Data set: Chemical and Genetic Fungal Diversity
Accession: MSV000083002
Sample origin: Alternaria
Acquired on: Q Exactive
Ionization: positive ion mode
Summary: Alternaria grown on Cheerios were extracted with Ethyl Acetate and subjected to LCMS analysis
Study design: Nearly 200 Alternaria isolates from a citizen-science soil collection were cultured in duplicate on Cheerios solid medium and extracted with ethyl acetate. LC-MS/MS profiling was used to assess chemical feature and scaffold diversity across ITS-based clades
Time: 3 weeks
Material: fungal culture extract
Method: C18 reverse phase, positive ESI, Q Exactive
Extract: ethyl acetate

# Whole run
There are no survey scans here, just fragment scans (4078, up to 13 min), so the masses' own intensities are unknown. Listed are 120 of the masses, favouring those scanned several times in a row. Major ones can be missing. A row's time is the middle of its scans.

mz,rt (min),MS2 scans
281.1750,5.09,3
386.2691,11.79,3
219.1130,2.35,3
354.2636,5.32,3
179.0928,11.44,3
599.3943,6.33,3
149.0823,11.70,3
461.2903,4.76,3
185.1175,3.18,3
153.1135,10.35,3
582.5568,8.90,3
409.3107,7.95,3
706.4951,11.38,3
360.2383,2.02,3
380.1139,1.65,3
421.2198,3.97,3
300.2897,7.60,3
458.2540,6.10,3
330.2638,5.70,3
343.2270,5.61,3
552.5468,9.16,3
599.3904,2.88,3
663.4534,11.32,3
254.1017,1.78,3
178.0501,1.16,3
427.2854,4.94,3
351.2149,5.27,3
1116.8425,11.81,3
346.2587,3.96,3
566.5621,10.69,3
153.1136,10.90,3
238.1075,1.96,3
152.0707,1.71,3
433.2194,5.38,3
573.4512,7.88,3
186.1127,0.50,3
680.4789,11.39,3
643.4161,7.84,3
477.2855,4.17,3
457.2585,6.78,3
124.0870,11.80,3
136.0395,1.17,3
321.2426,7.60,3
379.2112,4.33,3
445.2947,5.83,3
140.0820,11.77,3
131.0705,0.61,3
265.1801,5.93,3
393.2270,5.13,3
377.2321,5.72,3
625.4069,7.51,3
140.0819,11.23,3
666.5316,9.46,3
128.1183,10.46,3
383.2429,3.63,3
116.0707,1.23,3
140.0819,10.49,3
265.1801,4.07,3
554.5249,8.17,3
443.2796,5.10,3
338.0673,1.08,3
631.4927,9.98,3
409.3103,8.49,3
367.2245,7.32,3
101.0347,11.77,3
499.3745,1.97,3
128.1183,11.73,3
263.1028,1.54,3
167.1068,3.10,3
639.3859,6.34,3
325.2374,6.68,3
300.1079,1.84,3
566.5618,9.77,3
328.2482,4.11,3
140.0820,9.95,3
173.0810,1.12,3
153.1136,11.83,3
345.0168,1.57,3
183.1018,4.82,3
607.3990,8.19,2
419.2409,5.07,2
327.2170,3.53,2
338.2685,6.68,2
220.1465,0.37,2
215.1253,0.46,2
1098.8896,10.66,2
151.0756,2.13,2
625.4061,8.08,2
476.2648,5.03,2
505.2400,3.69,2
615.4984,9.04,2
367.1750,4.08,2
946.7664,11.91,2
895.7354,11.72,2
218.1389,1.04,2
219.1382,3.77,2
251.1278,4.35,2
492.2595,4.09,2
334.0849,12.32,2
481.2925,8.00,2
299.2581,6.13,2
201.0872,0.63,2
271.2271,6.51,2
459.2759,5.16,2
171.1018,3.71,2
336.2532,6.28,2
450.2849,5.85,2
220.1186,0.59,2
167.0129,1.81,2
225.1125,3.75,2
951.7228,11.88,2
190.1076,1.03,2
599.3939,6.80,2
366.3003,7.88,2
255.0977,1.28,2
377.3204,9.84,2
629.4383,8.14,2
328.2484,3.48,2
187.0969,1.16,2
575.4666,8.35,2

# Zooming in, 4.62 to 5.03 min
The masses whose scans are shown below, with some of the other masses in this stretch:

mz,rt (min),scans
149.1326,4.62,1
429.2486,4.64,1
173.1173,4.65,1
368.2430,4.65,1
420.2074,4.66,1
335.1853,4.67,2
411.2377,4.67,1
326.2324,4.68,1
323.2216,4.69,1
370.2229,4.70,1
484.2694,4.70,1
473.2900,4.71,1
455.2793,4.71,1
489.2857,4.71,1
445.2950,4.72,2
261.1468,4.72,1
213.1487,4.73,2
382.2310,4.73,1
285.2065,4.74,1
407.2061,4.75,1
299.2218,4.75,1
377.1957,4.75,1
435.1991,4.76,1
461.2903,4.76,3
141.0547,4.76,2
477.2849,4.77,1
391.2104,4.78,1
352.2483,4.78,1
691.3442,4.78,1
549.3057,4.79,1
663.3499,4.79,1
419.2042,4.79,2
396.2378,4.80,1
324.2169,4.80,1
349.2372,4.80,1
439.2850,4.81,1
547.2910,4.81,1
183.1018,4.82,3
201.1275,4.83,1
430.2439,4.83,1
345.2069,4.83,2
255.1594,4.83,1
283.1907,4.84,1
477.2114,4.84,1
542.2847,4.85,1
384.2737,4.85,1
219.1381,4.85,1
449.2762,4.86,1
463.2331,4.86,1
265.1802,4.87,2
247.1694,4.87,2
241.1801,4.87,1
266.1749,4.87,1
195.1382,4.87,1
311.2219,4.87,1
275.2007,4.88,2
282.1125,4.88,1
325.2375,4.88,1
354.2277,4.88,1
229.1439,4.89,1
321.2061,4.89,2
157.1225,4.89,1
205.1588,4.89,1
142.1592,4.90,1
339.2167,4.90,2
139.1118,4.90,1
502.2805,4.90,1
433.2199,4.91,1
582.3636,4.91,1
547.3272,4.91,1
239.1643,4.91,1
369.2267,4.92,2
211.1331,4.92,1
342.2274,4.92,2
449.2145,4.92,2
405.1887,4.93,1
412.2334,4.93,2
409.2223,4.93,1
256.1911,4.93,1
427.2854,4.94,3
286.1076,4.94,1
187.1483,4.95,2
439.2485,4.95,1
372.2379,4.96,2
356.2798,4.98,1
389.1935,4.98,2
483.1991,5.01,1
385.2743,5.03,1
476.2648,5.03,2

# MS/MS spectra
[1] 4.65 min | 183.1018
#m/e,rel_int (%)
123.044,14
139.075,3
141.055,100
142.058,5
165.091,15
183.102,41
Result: Level 3: related to the [M+H]+ ion of 2-Methyl-5-(prop-1-en-2-yl)cyclohex-3-enone, C=C(C)C1C=CC(C)C(=O)C1, with +O2 (+31.9898 Da). (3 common, 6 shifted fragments) That gives C10H14O3 ([M+H]+). Likely change: two more oxygens. The scaffold is a hypothesis.
Peaks:
  183.102 = precursor
  165.091 = C10H13O2+ (H2O lost)
  141.055 = C7H9O3+ (C3H6 lost)
  139.075 = C8H11O2+ (C2H4O lost)
  123.044 = C7H7O2+ (C3H8O lost)

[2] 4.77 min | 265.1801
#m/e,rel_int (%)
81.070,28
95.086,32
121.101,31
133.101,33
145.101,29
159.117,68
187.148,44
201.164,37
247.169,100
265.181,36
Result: The ion is C16H25O3+. Confidence 1.00.
Peaks:
  265.181 = precursor
  247.169 = C16H23O2+ (H2O lost)
  201.164 = C15H21+ (CH2O2 + H2O lost)
  187.148 = C14H19+ (C2H6O3 lost)
  159.117 = C12H15+
  145.101 = C11H13+
  95.086 = C7H11+
  81.070 = C6H9+

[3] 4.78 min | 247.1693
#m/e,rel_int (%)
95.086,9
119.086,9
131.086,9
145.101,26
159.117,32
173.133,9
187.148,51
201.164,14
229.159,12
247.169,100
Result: The ion is C16H23O2+. Confidence 1.00.
Peaks:
  247.169 = precursor
  229.159 = C16H21O+ (H2O lost)
  201.164 = C15H21+ (CH2O2 lost)
  187.148 = C14H19+ (C2H4O2 lost)
  173.133 = C13H17+ (C3H6O2 lost)
  159.117 = C12H15+ (C4H8O2 lost)
  145.101 = C11H13+
  131.086 = C10H11+
  119.086 = C9H11+
  95.086 = C7H11+

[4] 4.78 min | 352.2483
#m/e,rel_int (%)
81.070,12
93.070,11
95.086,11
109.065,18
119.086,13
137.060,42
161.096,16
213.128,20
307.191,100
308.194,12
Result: Likely formula C20H30O4 ([M+NH4]+, ion C20H34NO4+). Confidence 0.96.
Peaks:
  307.191 = C18H27O4+ (C2H7N lost)
  161.096 = C11H13O+
  137.060 = C8H9O2+
  119.086 = C9H11+
  109.065 = C7H9O+
  95.086 = C7H11+
  93.070 = C7H9+
  81.070 = C6H9+

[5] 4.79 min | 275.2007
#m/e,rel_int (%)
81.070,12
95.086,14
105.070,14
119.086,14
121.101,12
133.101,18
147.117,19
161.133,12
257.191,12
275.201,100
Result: The ion is C18H27O2+. Confidence 1.00.
Peaks:
  275.201 = precursor
  257.191 = C18H25O+ (H2O lost)
  161.133 = C12H17+
  147.117 = C11H15+
  119.086 = C9H11+
  105.070 = C8H9+
  95.086 = C7H11+
  81.070 = C6H9+

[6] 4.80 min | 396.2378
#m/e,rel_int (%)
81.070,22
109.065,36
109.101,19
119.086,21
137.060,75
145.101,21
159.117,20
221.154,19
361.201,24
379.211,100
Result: Likely formula C21H30O6 ([M+NH4]+, ion C21H34NO6+). Confidence 0.98.
Peaks:
  379.211 = C21H31O6+ (NH3 lost)
  361.201 = C21H29O5+ (H2O + NH3 lost)
  221.154 = C14H21O2+
  159.117 = C12H15+
  145.101 = C11H13+
  137.060 = C8H9O2+
  119.086 = C9H11+
  109.101 = C8H13+
  109.065 = C7H9O+
  81.070 = C6H9+

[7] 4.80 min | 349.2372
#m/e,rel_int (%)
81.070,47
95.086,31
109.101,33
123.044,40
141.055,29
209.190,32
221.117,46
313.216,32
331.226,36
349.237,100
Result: Likely formula C21H32O4 ([M+H]+, ion C21H33O4+). Confidence 0.81.
Peaks:
  349.237 = precursor
  331.226 = C21H31O3+ (H2O lost)
  313.216 = C21H29O2+ (2 H2O lost)
  221.117 = C13H17O3+
  209.190 = C14H25O+
  141.055 = C7H9O3+
  123.044 = C7H7O2+
  109.101 = C8H13+
  95.086 = C7H11+
  81.070 = C6H9+

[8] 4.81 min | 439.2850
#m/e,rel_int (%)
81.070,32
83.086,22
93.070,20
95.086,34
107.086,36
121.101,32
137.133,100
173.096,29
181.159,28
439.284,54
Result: The ion is C28H39O4+. Confidence 0.97.
Peaks:
  439.284 = precursor
  181.159 = C12H21O+
  173.096 = C12H13O+
  137.133 = C10H17+
  107.086 = C8H11+
  95.086 = C7H11+
  93.070 = C7H9+
  83.086 = C6H11+
  81.070 = C6H9+

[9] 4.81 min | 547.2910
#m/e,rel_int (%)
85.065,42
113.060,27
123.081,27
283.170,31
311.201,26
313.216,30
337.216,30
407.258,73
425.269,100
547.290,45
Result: Best ion formula, uncertain: C30H43O9+. Confidence 0.59.
Peaks:
  547.290 = precursor
  425.269 = C27H37O4+
  407.258 = C27H35O3+
  337.216 = C23H29O2+
  313.216 = C21H29O2+
  311.201 = C21H27O2+
  283.170 = C19H23O2+
  123.081 = C8H11O+
  113.060 = C6H9O2+
  85.065 = C5H9O+

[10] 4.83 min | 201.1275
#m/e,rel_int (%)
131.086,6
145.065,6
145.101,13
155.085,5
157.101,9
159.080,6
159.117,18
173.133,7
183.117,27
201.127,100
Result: The ion is C14H17O+. Confidence 1.00.
Peaks:
  201.127 = precursor
  183.117 = C14H15+ (H2O lost)
  173.133 = C13H17+ (CO lost)
  159.117 = C12H15+ (C2H2O lost)
  159.080 = C11H11O+ (C3H6 lost)
  157.101 = C12H13+ (C2H4O lost)
  155.085 = C12H11+ (C2H6O lost)
  145.101 = C11H13+ (C3H4O lost)
  145.065 = C10H9O+ (C4H8 lost)
  131.086 = C10H11+ (C4H6O lost)

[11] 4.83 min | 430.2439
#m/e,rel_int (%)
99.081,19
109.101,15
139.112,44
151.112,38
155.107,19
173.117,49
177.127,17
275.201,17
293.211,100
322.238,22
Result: Best ion formula, uncertain: C21H36NO8+. This ion alone may not settle the call. Confidence 0.64.
Peaks:
  322.238 = C19H32NO3+
  293.211 = C18H29O3+
  275.201 = C18H27O2+
  177.127 = C12H17O+
  173.117 = C9H17O3+
  155.107 = C9H15O2+
  151.112 = C10H15O+
  139.112 = C9H15O+
  109.101 = C8H13+
  99.081 = C6H11O+

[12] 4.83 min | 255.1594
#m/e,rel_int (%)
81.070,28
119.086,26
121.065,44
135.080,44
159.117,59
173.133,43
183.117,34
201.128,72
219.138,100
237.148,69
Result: Likely formula C14H22O4 ([M+H]+, ion C14H23O4+). Confidence 0.76.
Peaks:
  237.148 = C14H21O3+ (H2O lost)
  219.138 = C14H19O2+ (2 H2O lost)
  201.128 = C14H17O+ (3 H2O lost)
  183.117 = C14H15+
  173.133 = C13H17+
  159.117 = C12H15+
  135.080 = C9H11O+
  121.065 = C8H9O+
  119.086 = C9H11+
  81.070 = C6H9+

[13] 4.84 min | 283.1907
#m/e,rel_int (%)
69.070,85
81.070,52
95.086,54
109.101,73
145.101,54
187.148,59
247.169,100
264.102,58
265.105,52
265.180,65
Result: Likely formula C16H26O4 ([M+H]+, ion C16H27O4+). Confidence 0.94.
Peaks:
  265.180 = C16H25O3+ (H2O lost)
  247.169 = C16H23O2+ (2 H2O lost)
  187.148 = C14H19+
  145.101 = C11H13+
  109.101 = C8H13+
  95.086 = C7H11+
  81.070 = C6H9+
  69.070 = C5H9+

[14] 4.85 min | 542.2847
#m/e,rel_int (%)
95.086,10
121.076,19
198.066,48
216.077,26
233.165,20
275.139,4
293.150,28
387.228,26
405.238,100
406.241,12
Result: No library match. Formula: undetermined. By mass alone: 121.076 C7H9N2+, 95.086 C7H11+.

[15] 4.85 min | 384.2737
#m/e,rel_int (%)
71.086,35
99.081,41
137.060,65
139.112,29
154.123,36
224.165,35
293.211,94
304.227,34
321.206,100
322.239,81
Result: The ion is C21H38NO5+. This scan alone may not settle the call. Confidence 0.93.
Peaks:
  322.239 = C19H32NO3+ (C2H6O2 lost)
  321.206 = C19H29O4+
  304.227 = C19H30NO2+
  293.211 = C18H29O3+ (C3H9NO2 lost)
  224.165 = C13H22NO2+
  154.123 = C9H16NO+
  139.112 = C9H15O+
  137.060 = C8H9O2+
  99.081 = C6H11O+
  71.086 = C5H11+

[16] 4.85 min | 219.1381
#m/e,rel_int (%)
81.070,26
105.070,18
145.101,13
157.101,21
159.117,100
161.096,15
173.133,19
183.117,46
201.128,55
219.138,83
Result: Comes out with scan 12, and together they fit one molecule, C14H22O4, as [M+H]+ there and [M+H-2H2O]+ here. The ion is then C14H19O2+.
Peaks:
  219.138 = precursor
  201.128 = C14H17O+ (H2O lost)
  183.117 = C14H15+ (2 H2O lost)
  173.133 = C13H17+ (CH2O2 lost)
  161.096 = C11H13O+ (C3H6O lost)
  159.117 = C12H15+ (C2H4O2 lost)
  157.101 = C12H13+ (C2H6O2 lost)
  145.101 = C11H13+ (C3H6O2 lost)
  105.070 = C8H9+
  81.070 = C6H9+

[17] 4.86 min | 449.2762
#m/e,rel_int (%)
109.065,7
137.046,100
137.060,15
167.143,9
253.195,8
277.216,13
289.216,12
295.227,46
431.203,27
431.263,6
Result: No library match. Tentative formulas, best first: C23H37N4O5+, score 0.55. The first would be C23H36N4O5 as [M+H]+. Under C23H37N4O5+: peaks explained: 295.227 C18H31O3+, 289.216 C19H29O2+, 277.216 C18H29O2+, 253.195 C19H25+, 167.143 C11H19O+, 137.060 C8H9O2+, 137.046 C5H5N4O+, 109.065 C7H9O+.

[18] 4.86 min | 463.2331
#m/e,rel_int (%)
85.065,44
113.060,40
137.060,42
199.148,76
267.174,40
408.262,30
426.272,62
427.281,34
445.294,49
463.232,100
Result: The ion is C25H35O8+. Confidence 0.98.
Peaks:
  463.232 = precursor
  267.174 = C19H23O+
  199.148 = C15H19+
  137.060 = C8H9O2+
  113.060 = C6H9O2+
  85.065 = C5H9O+

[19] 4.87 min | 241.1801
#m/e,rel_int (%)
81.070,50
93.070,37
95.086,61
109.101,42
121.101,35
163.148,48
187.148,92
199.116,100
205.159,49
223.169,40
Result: The ion is C14H25O3+. Confidence 0.96.
Peaks:
  223.169 = C14H23O2+ (H2O lost)
  205.159 = C14H21O+ (2 H2O lost)
  187.148 = C14H19+ (3 H2O lost)
  163.148 = C12H19+ (C2H6O3 lost)
  109.101 = C8H13+
  95.086 = C7H11+
  93.070 = C7H9+
  81.070 = C6H9+

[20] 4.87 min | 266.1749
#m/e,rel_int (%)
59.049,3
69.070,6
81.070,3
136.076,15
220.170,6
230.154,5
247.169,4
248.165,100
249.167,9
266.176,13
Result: The ion is C15H24NO3+. Confidence 0.99.
Peaks:
  266.176 = precursor
  248.165 = C15H22NO2+ (H2O lost)
  230.154 = C15H20NO+ (2 H2O lost)
  220.170 = C14H22NO+ (CH2O2 lost)
  136.076 = C8H10NO+
  69.070 = C5H9+

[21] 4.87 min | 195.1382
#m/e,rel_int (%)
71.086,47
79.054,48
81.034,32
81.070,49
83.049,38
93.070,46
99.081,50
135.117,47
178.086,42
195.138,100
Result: The ion is C12H19O2+. Confidence 1.00.
Peaks:
  195.138 = precursor
  135.117 = C10H15+ (C2H4O2 lost)
  99.081 = C6H11O+ (C6H8O lost)
  93.070 = C7H9+
  83.049 = C5H7O+
  81.070 = C6H9+
  81.034 = C5H5O+
  79.054 = C6H7+
  71.086 = C5H11+

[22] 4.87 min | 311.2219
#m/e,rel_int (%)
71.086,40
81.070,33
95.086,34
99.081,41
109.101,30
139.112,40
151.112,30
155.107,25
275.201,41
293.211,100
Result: The ion is C18H31O4+. Confidence 1.00.
Peaks:
  293.211 = C18H29O3+ (H2O lost)
  275.201 = C18H27O2+ (2 H2O lost)
  155.107 = C9H15O2+
  151.112 = C10H15O+
  139.112 = C9H15O+
  109.101 = C8H13+
  99.081 = C6H11O+
  95.086 = C7H11+
  81.070 = C6H9+
  71.086 = C5H11+

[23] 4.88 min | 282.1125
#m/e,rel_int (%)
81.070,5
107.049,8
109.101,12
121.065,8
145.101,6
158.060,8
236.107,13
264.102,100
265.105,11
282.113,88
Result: Likely formula C17H15NO3 ([M+H]+, ion C17H16NO3+). Confidence 0.89.
Peaks:
  282.113 = precursor
  264.102 = C17H14NO2+ (H2O lost)
  236.107 = C16H14NO+ (CH2O2 lost)
  158.060 = C10H8NO+
  145.101 = C11H13+
  121.065 = C8H9O+
  107.049 = C7H7O+
  81.070 = C6H9+

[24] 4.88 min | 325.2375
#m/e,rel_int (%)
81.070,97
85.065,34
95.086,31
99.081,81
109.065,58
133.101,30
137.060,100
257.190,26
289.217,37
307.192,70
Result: The ion is C19H33O4+. Confidence 1.00.
Peaks:
  289.217 = C19H29O2+ (2 H2O lost)
  257.190 = C18H25O+
  137.060 = C8H9O2+
  109.065 = C7H9O+
  99.081 = C6H11O+
  95.086 = C7H11+
  85.065 = C5H9O+
  81.070 = C6H9+

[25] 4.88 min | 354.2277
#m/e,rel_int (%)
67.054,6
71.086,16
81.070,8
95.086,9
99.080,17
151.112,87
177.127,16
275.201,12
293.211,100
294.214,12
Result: Best ion formula, uncertain: C19H32NO5+. Confidence 0.77.
Peaks:
  293.211 = C18H29O3+ (CH3NO2 lost)
  275.201 = C18H27O2+ (CH5NO3 lost)
  177.127 = C12H17O+
  151.112 = C10H15O+
  99.080 = C6H11O+
  95.086 = C7H11+
  81.070 = C6H9+
  71.086 = C5H11+
  67.054 = C5H7+

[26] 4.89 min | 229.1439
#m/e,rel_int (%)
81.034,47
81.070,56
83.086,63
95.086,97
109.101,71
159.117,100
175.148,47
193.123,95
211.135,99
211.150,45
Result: Likely formula C12H20O4 ([M+H]+, ion C12H21O4+). Confidence 0.93.
Peaks:
  193.123 = C12H17O2+ (2 H2O lost)
  109.101 = C8H13+
  95.086 = C7H11+
  83.086 = C6H11+
  81.070 = C6H9+
  81.034 = C5H5O+
Chance of each structure for C12H20O4 [M+H]+:
  9,12-Dioxo-dodecanoic acid, O=CCCC(=O)CCCCCCCC(=O)O 0.17
  7-(3-hydroxy-6-oxabicyclo[3.1.0]hexan-2-yl)heptanoic acid, O=C(O)CCCCCCC1C(O)CC2OC21 0.04
  something else 0.79

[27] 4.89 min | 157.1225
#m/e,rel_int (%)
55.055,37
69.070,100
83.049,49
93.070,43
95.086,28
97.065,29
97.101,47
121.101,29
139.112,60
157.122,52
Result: The ion is C9H17O2+. Confidence 1.00.
Peaks:
  157.122 = precursor
  139.112 = C9H15O+ (H2O lost)
  97.101 = C7H13+ (C2H4O2 lost)
  97.065 = C6H9O+ (C3H8O lost)
  95.086 = C7H11+ (C2H6O2 lost)
  93.070 = C7H9+
  83.049 = C5H7O+ (C4H10O lost)
  69.070 = C5H9+ (C4H8O2 lost)
  55.055 = C4H7+

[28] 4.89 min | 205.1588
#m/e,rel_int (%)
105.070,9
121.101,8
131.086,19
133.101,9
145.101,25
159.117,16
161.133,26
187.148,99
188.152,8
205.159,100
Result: The ion is C14H21O+. Confidence 1.00.
Peaks:
  205.159 = precursor
  187.148 = C14H19+ (H2O lost)
  161.133 = C12H17+ (C2H4O lost)
  159.117 = C12H15+ (C2H6O lost)
  145.101 = C11H13+ (C3H8O lost)
  131.086 = C10H11+ (C4H10O lost)
  105.070 = C8H9+

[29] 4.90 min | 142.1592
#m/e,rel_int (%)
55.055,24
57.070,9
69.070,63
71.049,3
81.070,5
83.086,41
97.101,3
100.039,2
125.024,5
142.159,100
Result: The ion is C9H20N+. Confidence 1.00.
Peaks:
  142.159 = precursor
  97.101 = C7H13+ (C2H7N lost)
  83.086 = C6H11+ (C3H9N lost)
  69.070 = C5H9+ (C4H11N lost)
  57.070 = C4H9+ (C5H11N lost)
  55.055 = C4H7+ (C5H13N lost)

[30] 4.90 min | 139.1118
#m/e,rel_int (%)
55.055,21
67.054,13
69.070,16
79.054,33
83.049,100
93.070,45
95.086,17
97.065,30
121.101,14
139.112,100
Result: The ion is C9H15O+. Confidence 1.00.
Peaks:
  139.112 = precursor
  97.065 = C6H9O+ (C3H6 lost)
  95.086 = C7H11+ (C2H4O lost)
  93.070 = C7H9+ (C2H6O lost)
  83.049 = C5H7O+ (C4H8 lost)
  79.054 = C6H7+ (C3H8O lost)
  69.070 = C5H9+ (C4H6O lost)
  67.054 = C5H7+ (C4H8O lost)
  55.055 = C4H7+ (C5H8O lost)

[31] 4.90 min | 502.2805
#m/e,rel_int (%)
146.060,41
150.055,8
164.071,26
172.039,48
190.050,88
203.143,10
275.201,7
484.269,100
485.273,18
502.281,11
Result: The ion is C28H40NO7+. Confidence 0.97.
Peaks:
  502.281 = precursor
  484.269 = C28H38NO6+ (H2O lost)
  275.201 = C18H27O2+
  203.143 = C14H19O+
  190.050 = C10H8NO3+
  172.039 = C10H6NO2+
  164.071 = C9H10NO2+
  150.055 = C8H8NO2+
  146.060 = C9H8NO+

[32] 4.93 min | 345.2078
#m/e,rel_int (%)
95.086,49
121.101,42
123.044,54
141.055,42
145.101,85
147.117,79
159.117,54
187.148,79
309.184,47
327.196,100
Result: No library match. Formula: undetermined. By mass alone: 159.117 C12H15+, 147.117 C11H15+, 145.101 C11H13+, 141.055 C7H9O3+, 123.044 C7H7O2+, 95.086 C7H11+.

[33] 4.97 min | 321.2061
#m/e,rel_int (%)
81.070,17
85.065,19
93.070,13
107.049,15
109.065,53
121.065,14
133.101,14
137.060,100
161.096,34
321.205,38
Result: The ion is C19H29O4+. Confidence 0.98.
Peaks:
  321.205 = precursor
  161.096 = C11H13O+
  137.060 = C8H9O2+
  121.065 = C8H9O+
  109.065 = C7H9O+
  107.049 = C7H7O+
  93.070 = C7H9+
  85.065 = C5H9O+
  81.070 = C6H9+

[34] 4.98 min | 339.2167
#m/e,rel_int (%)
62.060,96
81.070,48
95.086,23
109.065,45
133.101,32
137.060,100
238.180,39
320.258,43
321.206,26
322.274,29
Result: Likely formula C19H30O5 ([M+H]+, ion C19H31O5+). Confidence 0.84.
Peaks:
  321.206 = C19H29O4+ (H2O lost)
  137.060 = C8H9O2+
  109.065 = C7H9O+
  95.086 = C7H11+
  81.070 = C6H9+

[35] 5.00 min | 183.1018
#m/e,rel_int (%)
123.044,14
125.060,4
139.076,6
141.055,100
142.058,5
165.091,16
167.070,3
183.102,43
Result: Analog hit: 2-Methyl-5-(prop-1-en-2-yl)cyclohex-3-enone | C=C(C)C1C=CC(C)C(=O)C1 | [M+H]+ | delta +31.9898 | +O2. 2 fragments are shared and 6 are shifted. So [M+H]+ of C10H14O3. Probably two more oxygens; the site is not known. The formula is firmer than the structure.
Peaks:
  183.102 = precursor
  165.091 = C10H13O2+ (H2O lost)
  141.055 = C7H9O3+ (C3H6 lost)
  139.076 = C8H11O2+ (C2H4O lost)
  125.060 = C7H9O2+ (C3H6O lost)
  123.044 = C7H7O2+ (C3H8O lost)

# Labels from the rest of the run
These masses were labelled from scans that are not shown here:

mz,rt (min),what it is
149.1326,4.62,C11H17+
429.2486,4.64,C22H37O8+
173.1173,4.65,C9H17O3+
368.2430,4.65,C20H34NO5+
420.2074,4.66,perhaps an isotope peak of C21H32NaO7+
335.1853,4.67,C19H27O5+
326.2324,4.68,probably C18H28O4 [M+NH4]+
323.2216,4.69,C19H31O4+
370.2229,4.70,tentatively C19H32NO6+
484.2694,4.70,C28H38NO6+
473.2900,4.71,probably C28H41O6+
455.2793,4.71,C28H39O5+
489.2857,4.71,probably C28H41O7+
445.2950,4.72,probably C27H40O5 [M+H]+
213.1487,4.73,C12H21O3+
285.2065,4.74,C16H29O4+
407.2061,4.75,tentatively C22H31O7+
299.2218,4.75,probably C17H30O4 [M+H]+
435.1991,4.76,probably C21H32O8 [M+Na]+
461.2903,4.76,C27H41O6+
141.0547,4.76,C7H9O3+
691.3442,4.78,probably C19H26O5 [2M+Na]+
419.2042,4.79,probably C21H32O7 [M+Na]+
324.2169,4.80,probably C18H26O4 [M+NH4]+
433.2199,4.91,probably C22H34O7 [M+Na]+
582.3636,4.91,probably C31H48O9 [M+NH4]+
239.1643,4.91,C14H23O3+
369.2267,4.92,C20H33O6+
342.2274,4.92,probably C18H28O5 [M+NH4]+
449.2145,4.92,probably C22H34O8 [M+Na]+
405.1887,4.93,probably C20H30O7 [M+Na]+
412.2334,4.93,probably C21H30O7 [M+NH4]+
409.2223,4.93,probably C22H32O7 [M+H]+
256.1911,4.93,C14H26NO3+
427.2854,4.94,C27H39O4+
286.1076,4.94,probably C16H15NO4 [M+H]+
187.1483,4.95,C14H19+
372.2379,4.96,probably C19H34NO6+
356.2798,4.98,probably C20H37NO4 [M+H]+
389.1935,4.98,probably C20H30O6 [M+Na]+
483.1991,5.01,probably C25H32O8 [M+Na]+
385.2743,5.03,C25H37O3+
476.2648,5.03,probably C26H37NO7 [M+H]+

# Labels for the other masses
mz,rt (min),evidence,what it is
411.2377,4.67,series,"likely an ethoxylated polymer, one of a series 44.026 Da apart in neutral mass"
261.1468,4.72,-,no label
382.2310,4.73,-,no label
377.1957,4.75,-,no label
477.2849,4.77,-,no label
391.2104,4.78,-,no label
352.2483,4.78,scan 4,probably C20H30O4 [M+NH4]+
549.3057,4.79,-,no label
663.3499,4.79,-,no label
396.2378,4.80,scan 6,probably C21H30O6 [M+NH4]+
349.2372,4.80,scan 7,probably C21H32O4 [M+H]+
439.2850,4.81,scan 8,C28H39O4+
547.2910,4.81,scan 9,tentatively C30H43O9+
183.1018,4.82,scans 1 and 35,probably C10H14O3 [M+H]+
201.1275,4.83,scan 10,C14H17O+
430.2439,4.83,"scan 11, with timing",probably [M+NH4]+ of the molecule that gives 435.1991 (C21H32O8)
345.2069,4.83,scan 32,no label
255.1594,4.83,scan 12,probably C14H22O4 [M+H]+
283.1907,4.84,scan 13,probably C16H26O4 [M+H]+
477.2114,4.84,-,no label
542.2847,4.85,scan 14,no label
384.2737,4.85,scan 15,probably C21H38NO5+
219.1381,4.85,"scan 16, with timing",probably [M+H-2H2O]+ of the molecule that gives 255.1594 (C14H22O4)
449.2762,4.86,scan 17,no label
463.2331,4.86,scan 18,C25H35O8+
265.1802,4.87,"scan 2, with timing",probably [M+H-H2O]+ of the molecule that gives 283.1907 (C16H26O4)
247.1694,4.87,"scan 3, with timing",probably [M+H-2H2O]+ of the molecule that gives 283.1907 (C16H26O4)
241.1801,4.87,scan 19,C14H25O3+
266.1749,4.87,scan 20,C15H24NO3+
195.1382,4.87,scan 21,C12H19O2+
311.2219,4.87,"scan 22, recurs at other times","C18H31O4+ (perhaps background, or a peak's tail)"
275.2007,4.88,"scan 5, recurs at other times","C18H27O2+ (perhaps background, or a peak's tail)"
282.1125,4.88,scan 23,probably C17H15NO3 [M+H]+
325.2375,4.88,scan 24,C19H33O4+
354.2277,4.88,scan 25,tentatively C19H32NO5+
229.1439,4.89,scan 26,probably C12H20O4 [M+H]+
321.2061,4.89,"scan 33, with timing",probably [M+H-H2O]+ of the molecule that gives 339.2167 (C19H30O5)
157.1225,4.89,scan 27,C9H17O2+
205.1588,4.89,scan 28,C14H21O+
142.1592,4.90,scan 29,C9H20N+
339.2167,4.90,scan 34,probably C19H30O5 [M+H]+
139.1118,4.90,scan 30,C9H15O+
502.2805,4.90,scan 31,C28H40NO7+
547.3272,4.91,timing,probably [M+H-H2O]+ of the molecule that gives 582.3636 (C31H48O9)
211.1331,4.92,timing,probably [M+H-H2O]+ of the molecule that gives 229.1439 (C12H20O4)
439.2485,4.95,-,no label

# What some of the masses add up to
- At 4.76 min, 2 masses probably come from one molecule, C21H32O8: 435.1991 [M+Na]+ and 430.2439 [M+NH4]+.
- At 4.83 min, 2 masses probably come from one molecule, C14H22O4: 255.1594 [M+H]+ and 219.1381 [M+H-2H2O]+.
- At 4.84 min, 3 masses probably come from one molecule, C16H26O4: 283.1907 [M+H]+, 265.1802 [M+H-H2O]+ and 247.1694 [M+H-2H2O]+.
- At 4.89 min, 2 masses probably come from one molecule, C12H20O4: 229.1439 [M+H]+ and 211.1331 [M+H-H2O]+.
- At 4.90 min, 2 masses probably come from one molecule, C19H30O5: 339.2167 [M+H]+ and 321.2061 [M+H-H2O]+.
- At 4.91 min, 2 masses probably come from one molecule, C31H48O9: 582.3636 [M+NH4]+ and 547.3272 [M+H-H2O]+.